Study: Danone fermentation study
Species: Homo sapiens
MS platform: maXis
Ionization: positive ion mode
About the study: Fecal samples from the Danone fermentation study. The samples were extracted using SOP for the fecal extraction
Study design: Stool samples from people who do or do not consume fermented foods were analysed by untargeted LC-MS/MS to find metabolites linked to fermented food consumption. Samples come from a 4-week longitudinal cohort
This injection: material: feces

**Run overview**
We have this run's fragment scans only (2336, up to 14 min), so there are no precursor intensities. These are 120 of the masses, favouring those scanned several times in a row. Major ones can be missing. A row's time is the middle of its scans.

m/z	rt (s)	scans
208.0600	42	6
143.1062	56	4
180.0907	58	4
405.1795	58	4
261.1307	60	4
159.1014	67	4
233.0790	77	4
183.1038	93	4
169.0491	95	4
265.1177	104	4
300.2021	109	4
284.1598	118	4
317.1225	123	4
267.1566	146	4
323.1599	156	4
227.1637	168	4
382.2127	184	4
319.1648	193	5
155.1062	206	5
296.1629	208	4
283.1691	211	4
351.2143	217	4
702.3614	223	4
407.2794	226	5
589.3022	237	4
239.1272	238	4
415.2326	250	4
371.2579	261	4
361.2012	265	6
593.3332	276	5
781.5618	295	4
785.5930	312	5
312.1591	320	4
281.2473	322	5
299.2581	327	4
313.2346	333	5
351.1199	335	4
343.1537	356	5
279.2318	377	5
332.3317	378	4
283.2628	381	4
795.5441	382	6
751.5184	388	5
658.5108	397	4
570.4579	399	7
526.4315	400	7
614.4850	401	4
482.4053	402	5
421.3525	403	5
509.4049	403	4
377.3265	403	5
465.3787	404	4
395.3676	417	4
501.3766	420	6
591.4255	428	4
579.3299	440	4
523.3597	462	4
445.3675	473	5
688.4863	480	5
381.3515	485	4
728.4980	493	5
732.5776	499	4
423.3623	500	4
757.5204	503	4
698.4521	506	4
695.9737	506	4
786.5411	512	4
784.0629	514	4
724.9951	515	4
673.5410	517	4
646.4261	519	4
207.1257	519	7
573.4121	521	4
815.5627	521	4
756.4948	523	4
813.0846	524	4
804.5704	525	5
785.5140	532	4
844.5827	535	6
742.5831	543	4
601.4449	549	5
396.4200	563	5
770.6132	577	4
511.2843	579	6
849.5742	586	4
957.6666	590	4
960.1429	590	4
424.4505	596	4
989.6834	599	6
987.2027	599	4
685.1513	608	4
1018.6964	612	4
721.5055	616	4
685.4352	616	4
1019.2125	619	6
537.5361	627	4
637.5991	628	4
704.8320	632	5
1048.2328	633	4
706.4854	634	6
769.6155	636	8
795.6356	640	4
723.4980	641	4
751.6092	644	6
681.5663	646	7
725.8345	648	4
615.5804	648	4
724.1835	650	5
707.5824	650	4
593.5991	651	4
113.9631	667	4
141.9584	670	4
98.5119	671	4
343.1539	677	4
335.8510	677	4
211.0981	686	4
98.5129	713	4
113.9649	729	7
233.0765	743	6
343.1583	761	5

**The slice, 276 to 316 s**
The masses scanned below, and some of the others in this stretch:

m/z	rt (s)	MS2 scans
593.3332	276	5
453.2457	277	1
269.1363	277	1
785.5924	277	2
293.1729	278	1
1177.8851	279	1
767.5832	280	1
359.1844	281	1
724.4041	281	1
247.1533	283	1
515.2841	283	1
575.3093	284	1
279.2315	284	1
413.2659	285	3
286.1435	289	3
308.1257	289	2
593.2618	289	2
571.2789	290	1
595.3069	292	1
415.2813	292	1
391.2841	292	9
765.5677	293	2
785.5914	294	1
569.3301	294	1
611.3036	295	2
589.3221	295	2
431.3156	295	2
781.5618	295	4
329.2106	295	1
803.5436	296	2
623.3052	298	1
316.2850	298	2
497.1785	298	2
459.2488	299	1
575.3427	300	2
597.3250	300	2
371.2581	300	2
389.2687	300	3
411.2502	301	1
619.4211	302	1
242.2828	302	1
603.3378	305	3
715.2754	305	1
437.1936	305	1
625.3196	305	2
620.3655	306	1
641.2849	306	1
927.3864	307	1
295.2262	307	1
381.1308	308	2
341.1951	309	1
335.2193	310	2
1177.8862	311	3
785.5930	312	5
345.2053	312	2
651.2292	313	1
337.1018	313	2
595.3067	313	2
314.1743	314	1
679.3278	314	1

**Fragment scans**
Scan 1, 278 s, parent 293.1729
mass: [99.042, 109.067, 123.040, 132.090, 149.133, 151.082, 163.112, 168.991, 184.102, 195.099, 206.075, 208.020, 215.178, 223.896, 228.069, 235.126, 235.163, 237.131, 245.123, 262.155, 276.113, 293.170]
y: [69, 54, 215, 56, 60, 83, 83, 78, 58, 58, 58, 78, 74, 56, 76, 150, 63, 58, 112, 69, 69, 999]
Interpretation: Best ion formula, uncertain: C15H26NaO4+. A better scan would help confirm this.

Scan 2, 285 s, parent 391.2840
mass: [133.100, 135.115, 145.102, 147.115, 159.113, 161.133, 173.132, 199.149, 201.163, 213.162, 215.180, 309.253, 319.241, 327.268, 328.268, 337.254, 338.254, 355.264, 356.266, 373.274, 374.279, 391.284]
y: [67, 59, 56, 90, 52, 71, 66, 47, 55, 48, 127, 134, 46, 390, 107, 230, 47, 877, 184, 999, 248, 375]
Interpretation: Composition C24H39O4+; not identified further. Estimated probability 0.98. Likely class: Steroids and steroid derivatives. A better scan would help confirm this.
Fragment ions:
- 133.100 = C10H13+
- 145.102 = C11H13+
- 161.133 = C12H17+
- 173.132 = C13H17+
- 201.163 = C15H21+
- 215.180 = C16H23+
- 319.241 = C24H31+
- 327.268 = C23H35O+
- 355.264 = C24H35O2+
- 373.274 = C24H37O3+
- 391.284 = C24H39O4+ (precursor)

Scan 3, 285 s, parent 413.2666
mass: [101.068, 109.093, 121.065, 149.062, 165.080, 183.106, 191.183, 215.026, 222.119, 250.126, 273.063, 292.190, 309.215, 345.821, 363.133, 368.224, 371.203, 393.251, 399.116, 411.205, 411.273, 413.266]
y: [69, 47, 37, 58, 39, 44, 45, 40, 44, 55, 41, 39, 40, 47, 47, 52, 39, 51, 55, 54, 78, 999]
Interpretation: Best ion formula, uncertain: C24H38NaO4+. A better scan would help confirm this.

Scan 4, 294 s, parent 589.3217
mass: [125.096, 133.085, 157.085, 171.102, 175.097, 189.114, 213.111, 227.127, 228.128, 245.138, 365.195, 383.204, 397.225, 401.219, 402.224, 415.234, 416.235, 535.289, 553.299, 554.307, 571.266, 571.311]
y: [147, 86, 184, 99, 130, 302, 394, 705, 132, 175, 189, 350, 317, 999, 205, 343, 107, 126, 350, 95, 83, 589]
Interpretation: Composition C29H49O12+; not identified further. Estimated probability 0.99. Likely class: Glycerolipids.
Fragment ions:
- 125.096 = C8H13O+
- 133.085 = C6H13O3+
- 157.085 = C8H13O3+
- 171.102 = C9H15O3+
- 175.097 = C8H15O4+
- 213.111 = C11H17O4+
- 227.127 = C12H19O4+
- 245.138 = C12H21O5+
- 365.195 = C20H29O6+
- 383.204 = C20H31O7+
- 535.289 = C29H43O9+
- 553.299 = C29H45O10+
- 571.311 = C29H47O11+

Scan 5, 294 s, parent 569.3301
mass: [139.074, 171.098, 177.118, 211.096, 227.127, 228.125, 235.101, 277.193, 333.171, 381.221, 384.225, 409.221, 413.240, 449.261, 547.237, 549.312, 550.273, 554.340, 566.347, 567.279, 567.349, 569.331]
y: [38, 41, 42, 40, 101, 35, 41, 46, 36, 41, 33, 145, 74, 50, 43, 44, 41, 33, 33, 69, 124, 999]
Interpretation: Best ion formula, uncertain: C28H50NaO10+. Another ion of the same compound would help confirm this.

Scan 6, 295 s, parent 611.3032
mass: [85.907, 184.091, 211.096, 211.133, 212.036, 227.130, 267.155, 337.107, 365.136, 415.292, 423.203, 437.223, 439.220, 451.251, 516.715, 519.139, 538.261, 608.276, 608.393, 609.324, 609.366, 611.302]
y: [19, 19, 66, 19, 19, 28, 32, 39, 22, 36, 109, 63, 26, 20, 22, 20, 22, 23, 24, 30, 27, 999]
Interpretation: Composition C29H48NaO12+; not identified further. A better scan would help confirm this.

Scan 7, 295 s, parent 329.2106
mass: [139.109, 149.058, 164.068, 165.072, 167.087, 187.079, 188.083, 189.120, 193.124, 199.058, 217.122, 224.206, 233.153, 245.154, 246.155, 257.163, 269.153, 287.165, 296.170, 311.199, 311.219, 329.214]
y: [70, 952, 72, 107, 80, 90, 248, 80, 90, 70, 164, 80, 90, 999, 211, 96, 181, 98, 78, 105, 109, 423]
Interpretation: Best ion formula, uncertain: C21H29O3+.

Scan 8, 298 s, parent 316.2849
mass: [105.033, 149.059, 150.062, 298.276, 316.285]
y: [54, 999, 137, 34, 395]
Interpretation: Best ion formula, uncertain: C18H38NO3+.

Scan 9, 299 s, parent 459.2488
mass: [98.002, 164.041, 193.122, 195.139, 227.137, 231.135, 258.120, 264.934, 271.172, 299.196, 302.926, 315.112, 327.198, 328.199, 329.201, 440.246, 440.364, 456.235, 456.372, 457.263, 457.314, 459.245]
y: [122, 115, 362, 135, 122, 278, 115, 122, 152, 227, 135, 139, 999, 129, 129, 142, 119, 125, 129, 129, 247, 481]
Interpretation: Best ion formula, uncertain: C25H35N2O6+.

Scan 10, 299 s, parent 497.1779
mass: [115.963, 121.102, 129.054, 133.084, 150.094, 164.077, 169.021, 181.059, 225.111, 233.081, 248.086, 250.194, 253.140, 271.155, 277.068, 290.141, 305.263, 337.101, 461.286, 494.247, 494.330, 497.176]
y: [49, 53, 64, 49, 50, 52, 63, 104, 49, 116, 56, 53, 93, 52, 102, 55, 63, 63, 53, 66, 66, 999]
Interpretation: Best ion formula, uncertain: C25H30NaO9+. A better scan would help confirm this.

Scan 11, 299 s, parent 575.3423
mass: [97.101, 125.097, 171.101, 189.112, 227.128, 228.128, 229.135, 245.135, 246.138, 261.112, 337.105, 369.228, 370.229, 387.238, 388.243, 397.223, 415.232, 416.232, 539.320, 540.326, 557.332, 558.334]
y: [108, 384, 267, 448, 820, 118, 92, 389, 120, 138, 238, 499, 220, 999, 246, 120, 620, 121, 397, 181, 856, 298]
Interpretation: Best ion formula, uncertain: C29H51O11+.
Fragment ions:
- 97.101 = C7H13+
- 125.097 = C8H13O+
- 171.101 = C9H15O3+
- 189.112 = C9H17O4+
- 261.112 = C15H17O4+
- 387.238 = C20H35O7+
- 415.232 = C21H35O8+
- 539.320 = C29H47O9+
- 557.332 = C29H49O10+

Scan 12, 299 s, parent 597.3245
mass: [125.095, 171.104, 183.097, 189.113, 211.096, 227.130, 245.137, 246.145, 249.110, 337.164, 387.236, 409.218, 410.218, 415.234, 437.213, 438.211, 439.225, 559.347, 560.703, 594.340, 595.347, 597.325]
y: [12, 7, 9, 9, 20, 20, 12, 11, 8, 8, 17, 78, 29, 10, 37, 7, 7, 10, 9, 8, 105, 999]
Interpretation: Composition C29H50NaO11+; not identified further. Another ion of the same compound would help confirm this. Estimated probability 0.94.
Fragment ions:
- 125.095 = C8H13O+
- 211.096 = C11H15O4+
- 337.164 = C18H25O6+
- 409.218 = C20H34NaO7+
- 437.213 = C21H34NaO8+
- 597.325 = C29H50NaO11+ (precursor)

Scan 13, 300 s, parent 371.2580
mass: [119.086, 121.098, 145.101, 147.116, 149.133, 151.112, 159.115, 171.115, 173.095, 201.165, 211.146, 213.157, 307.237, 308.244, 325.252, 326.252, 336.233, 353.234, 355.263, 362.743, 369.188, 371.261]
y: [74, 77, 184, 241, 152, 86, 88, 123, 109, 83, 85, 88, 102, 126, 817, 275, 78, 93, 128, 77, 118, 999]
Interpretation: Losses from the precursor: CH2O2 to 325.252. Fragments with one fitting formula: 149.133 C11H17+, 147.116 C11H15+, 145.101 C11H13+. Formula: undetermined. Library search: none.

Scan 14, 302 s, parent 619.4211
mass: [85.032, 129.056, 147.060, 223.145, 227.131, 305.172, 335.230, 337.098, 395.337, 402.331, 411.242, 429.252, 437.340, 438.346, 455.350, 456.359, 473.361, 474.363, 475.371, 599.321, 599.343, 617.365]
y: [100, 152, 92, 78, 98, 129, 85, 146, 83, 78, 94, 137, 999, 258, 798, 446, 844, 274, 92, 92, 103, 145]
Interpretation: Likely formula C36H58O8 ([M+H]+, ion C36H59O8+). Estimated probability 0.77.
Candidates, with the chance of each:
- Prosapogenin D, CC1OC(OC2CCC3(C)C(CCC4(C)C3C=CC3=C5CC(C)(C)CCC5(CO)C(O)CC34C)C2(C)CO)C(O)C(O)C1O as [M+H]+, p=15%
- CC1OC(OC2CCC3(C)C(CCC4(C)C3CC(O)C35OC(=O)C6(CCC(C)(C)CC63)CCC45C)C2(C)C)C(O)C(O)C1O as [M+H]+, p=5%
- Prosaikogenin G, CC1OC(OC2CCC3(C)C(CCC4(C)C3C=CC35OCC6(CCC(C)(C)CC63)C(O)CC45C)C2(C)CO)C(O)C(O)C1O as [M+H]+, p=5%
- CC1OC(OC2CCC3(C)C(CCC4(C)C3C(O)C=C3C5CC(C)(C)CCC5(CO)C(O)CC34C)C2(C)CO)C(O)C(O)C1O as [M+H-H2O]+, p=3%
- something else, p=72%
Fragment ions:
- 437.340 = C30H45O2+
- 455.350 = C30H47O3+
- 456.359 = C30H48O3+•
- 473.361 = C30H49O4+

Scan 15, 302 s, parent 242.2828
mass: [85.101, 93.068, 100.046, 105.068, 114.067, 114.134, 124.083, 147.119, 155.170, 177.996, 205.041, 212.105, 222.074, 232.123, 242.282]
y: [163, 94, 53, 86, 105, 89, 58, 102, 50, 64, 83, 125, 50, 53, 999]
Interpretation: Best ion formula, uncertain: C16H36N+. A better scan would help confirm this.

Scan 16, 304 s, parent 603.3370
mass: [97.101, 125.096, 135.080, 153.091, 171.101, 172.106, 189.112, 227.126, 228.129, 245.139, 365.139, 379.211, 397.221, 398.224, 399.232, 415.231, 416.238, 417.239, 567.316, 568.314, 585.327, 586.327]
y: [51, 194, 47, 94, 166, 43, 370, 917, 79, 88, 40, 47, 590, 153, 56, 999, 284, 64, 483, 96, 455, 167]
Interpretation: Best ion formula, uncertain: C30H51O12+.
Fragment ions:
- 97.101 = C7H13+
- 125.096 = C8H13O+
- 135.080 = C9H11O+
- 153.091 = C9H13O2+
- 171.101 = C9H15O3+
- 189.112 = C9H17O4+
- 227.126 = C12H19O4+
- 379.211 = C21H31O6+
- 397.221 = C21H33O7+
- 415.231 = C21H35O8+
- 416.238 = C21H36O8+•
- 567.316 = C30H47O10+
- 585.327 = C30H49O11+

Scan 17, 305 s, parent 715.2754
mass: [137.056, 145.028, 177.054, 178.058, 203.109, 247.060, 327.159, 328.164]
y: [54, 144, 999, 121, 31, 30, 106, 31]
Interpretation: [M+H]+ of C40H42O12, probably COc1cc(C=CC(=O)OCC(Cc2ccc(O)c(OC)c2)C(COC(=O)C=Cc2ccc(O)c(OC)c2)Cc2ccc(O)c(OC)c2)ccc1O. Estimated probability 0.71. Likely class: Dibenzylbutane lignans.
Candidates for C40H42O12 [M+H]+, with the chance of each:
- COc1cc(C=CC(=O)OCC(Cc2ccc(O)c(OC)c2)C(COC(=O)C=Cc2ccc(O)c(OC)c2)Cc2ccc(O)c(OC)c2)ccc1O, p=71%
- COc1ccc(C=CC(=O)OCC(Cc2ccc(O)c(OC)c2)C(COC(=O)C=Cc2ccc(O)c(OC)c2)Cc2ccc(O)c(OC)c2)cc1O, p=4%
- something else, p=25%
Fragment ions:
- 145.028 = C9H5O2+
- 177.054 = C10H9O3+ feruloyl acylium
- 327.159 = C20H23O4+

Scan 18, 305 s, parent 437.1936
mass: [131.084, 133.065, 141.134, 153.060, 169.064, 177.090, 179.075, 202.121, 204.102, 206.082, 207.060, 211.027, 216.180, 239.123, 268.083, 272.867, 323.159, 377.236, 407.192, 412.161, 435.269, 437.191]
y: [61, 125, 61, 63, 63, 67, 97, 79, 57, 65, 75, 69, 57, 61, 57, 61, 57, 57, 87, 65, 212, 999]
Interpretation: Best ion formula, uncertain: C24H30NaO6+. A better scan would help confirm this.

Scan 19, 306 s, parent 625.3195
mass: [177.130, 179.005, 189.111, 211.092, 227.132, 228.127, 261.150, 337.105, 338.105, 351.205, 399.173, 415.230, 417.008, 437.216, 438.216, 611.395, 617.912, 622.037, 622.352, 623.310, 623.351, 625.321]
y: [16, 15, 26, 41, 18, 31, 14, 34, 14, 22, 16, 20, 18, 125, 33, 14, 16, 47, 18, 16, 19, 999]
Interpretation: Best ion formula, uncertain: C30H50NaO12+. A better scan would help confirm this.

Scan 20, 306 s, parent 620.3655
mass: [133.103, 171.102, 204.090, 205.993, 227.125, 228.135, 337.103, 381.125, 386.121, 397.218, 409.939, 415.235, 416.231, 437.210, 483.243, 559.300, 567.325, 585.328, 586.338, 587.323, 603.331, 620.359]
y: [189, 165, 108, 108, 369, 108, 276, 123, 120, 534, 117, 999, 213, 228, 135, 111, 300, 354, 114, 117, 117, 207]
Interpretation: Best ion formula, uncertain: C30H54NO12+. A better scan would help confirm this.

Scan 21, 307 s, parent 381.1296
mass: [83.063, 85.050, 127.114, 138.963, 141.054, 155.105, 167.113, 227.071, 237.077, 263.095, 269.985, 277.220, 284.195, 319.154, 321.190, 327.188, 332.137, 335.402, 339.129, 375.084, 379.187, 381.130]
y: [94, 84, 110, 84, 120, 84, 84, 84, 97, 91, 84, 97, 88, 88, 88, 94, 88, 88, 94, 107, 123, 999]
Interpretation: Best ion formula, uncertain: C20H22NaO6+. A better scan would help confirm this.

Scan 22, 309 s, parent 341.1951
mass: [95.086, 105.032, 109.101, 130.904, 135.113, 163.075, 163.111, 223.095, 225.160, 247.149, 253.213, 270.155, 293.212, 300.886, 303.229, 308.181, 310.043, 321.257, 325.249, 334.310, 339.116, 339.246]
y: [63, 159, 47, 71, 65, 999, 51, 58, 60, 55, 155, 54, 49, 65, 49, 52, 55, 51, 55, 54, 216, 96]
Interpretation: Fragments with one fitting formula: 95.086 C7H11+. Tentative formulas, best first: C18H29O6+, score 0.09. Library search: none.

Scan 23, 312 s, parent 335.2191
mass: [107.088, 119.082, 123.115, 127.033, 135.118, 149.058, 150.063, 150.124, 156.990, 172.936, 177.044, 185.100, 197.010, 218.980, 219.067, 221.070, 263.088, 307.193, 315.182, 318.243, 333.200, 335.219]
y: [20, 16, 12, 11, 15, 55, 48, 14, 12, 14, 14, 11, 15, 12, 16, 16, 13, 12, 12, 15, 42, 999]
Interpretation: Best ion formula, uncertain: C18H32NaO4+. A better scan would help confirm this.

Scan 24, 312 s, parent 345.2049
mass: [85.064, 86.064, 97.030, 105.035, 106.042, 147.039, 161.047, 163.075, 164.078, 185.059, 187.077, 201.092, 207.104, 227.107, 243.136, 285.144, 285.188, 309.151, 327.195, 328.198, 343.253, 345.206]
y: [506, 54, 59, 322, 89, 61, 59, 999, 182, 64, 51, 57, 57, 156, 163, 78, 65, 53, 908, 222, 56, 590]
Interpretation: Composition C21H29O4+; not identified further. Estimated probability 0.94.
Candidates for C21H28O4 [M+H]+, with the chance of each:
- 21-hydroxypregn-4-ene-3,11,20-trione, CC12CCC(=O)C=C1CCC1C2C(=O)CC2(C)C(C(=O)CO)CCC12, p=25%
- COC(=O)C12C=CC(O)C3C(C)(CCc4ccoc4)C(C)CCC31C2, p=3%
- something else, p=72%
Fragment ions:
- 85.064 = C5H9O+
- 163.075 = C10H11O2+
- 185.059 = C12H9O2+
- 327.195 = C21H27O3+
- 345.206 = C21H29O4+ (precursor)

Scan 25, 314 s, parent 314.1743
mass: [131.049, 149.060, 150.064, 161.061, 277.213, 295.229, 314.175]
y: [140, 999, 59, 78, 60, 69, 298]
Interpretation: Composition C19H24NO3+; not identified further. Estimated probability 0.92. Likely class: Benzodioxoles. A better scan would help confirm this.
Fragment ions:
- 131.049 = C9H7O+
- 149.060 = C9H9O2+
- 314.175 = C19H24NO3+ (precursor)

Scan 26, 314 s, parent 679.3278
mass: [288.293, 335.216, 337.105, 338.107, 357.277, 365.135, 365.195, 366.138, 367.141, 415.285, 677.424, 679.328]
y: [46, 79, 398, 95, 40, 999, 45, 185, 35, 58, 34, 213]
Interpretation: Best ion formula, uncertain: C33H52NaO13+. Another ion of the same compound would help confirm this. Estimated probability 0.74.
Fragment ions:
- 337.105 = C20H17O5+
- 365.195 = C20H29O6+
- 679.328 = C33H52NaO13+ (precursor)

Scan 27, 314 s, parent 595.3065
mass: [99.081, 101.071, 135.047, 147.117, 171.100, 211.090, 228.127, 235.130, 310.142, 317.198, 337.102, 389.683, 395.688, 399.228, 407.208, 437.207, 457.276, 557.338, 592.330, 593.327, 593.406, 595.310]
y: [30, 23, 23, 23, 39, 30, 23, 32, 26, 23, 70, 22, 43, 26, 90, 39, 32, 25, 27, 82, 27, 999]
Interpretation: Fragments with one fitting formula: 101.071 C4H9N2O+, 99.081 C6H11O+. Formula: undetermined. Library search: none.

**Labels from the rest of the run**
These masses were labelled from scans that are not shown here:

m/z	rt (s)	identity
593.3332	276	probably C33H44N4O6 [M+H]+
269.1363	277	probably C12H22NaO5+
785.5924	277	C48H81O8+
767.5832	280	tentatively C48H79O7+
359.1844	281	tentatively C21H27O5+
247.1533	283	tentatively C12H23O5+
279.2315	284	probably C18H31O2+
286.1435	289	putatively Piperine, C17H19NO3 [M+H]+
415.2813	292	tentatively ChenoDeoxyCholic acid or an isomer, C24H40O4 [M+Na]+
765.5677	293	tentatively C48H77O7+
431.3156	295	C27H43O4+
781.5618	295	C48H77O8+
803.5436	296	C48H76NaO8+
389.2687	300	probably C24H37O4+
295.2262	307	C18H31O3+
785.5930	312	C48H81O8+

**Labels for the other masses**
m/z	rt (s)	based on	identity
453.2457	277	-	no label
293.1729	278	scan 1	tentatively C15H26NaO4+
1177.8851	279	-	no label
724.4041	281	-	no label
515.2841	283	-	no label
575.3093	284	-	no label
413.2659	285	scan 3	tentatively C24H38NaO4+
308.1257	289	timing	probably [M+Na]+ of the molecule that gives 286.1435 (putatively Piperine)
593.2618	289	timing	probably [2M+Na]+ of the molecule that gives 286.1435 (putatively Piperine)
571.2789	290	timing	probably [2M+H]+ of the molecule that gives 286.1435 (putatively Piperine)
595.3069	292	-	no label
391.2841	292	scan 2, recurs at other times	probably C24H39O4+ (perhaps background, or a peak's tail)
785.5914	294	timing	probably [2M+H]+ of the molecule that gives 415.2813 (tentatively ChenoDeoxyCholic acid or an isomer)
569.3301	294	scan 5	tentatively C28H50NaO10+
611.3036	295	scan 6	probably C29H48NaO12+
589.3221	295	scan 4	C29H49O12+
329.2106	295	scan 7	tentatively C21H29O3+
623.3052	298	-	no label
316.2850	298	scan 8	tentatively C18H38NO3+
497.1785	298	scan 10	tentatively C25H30NaO9+
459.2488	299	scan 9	tentatively C25H35N2O6+
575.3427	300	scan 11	tentatively C29H51O11+
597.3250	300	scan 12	probably C29H50NaO11+
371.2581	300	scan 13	no label
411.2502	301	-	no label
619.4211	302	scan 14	probably C36H58O8 [M+H]+
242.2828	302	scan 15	tentatively C16H36N+
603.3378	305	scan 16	tentatively C30H51O12+
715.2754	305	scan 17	likely COc1cc(C=CC(=O)OCC(Cc2ccc(O)c(OC)c2)C(COC(=O)C=Cc2ccc(O)c(OC)c2)Cc2ccc(O)c(OC)c2)ccc1O, C40H42O12 [M+H]+
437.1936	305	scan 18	tentatively C24H30NaO6+
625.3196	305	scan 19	tentatively C30H50NaO12+
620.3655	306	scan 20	tentatively C30H54NO12+
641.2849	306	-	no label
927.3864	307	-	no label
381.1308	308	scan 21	tentatively C20H22NaO6+
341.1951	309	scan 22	no label
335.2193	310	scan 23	tentatively C18H32NaO4+
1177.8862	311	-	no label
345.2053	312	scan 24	C21H29O4+
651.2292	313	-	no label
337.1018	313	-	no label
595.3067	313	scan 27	no label
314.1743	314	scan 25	probably C19H24NO3+
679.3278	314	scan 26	tentatively C33H52NaO13+

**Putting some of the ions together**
- At 289 s, 4 masses probably come from one molecule, putatively Piperine (C17H19NO3): 286.1435 [M+H]+, 308.1257 [M+Na]+, 571.2789 [2M+H]+ and 593.2618 [2M+Na]+.
- At 292 s, 2 masses probably come from one molecule, tentatively ChenoDeoxyCholic acid or an isomer (C24H40O4): 415.2813 [M+Na]+ and 785.5914 [2M+H]+.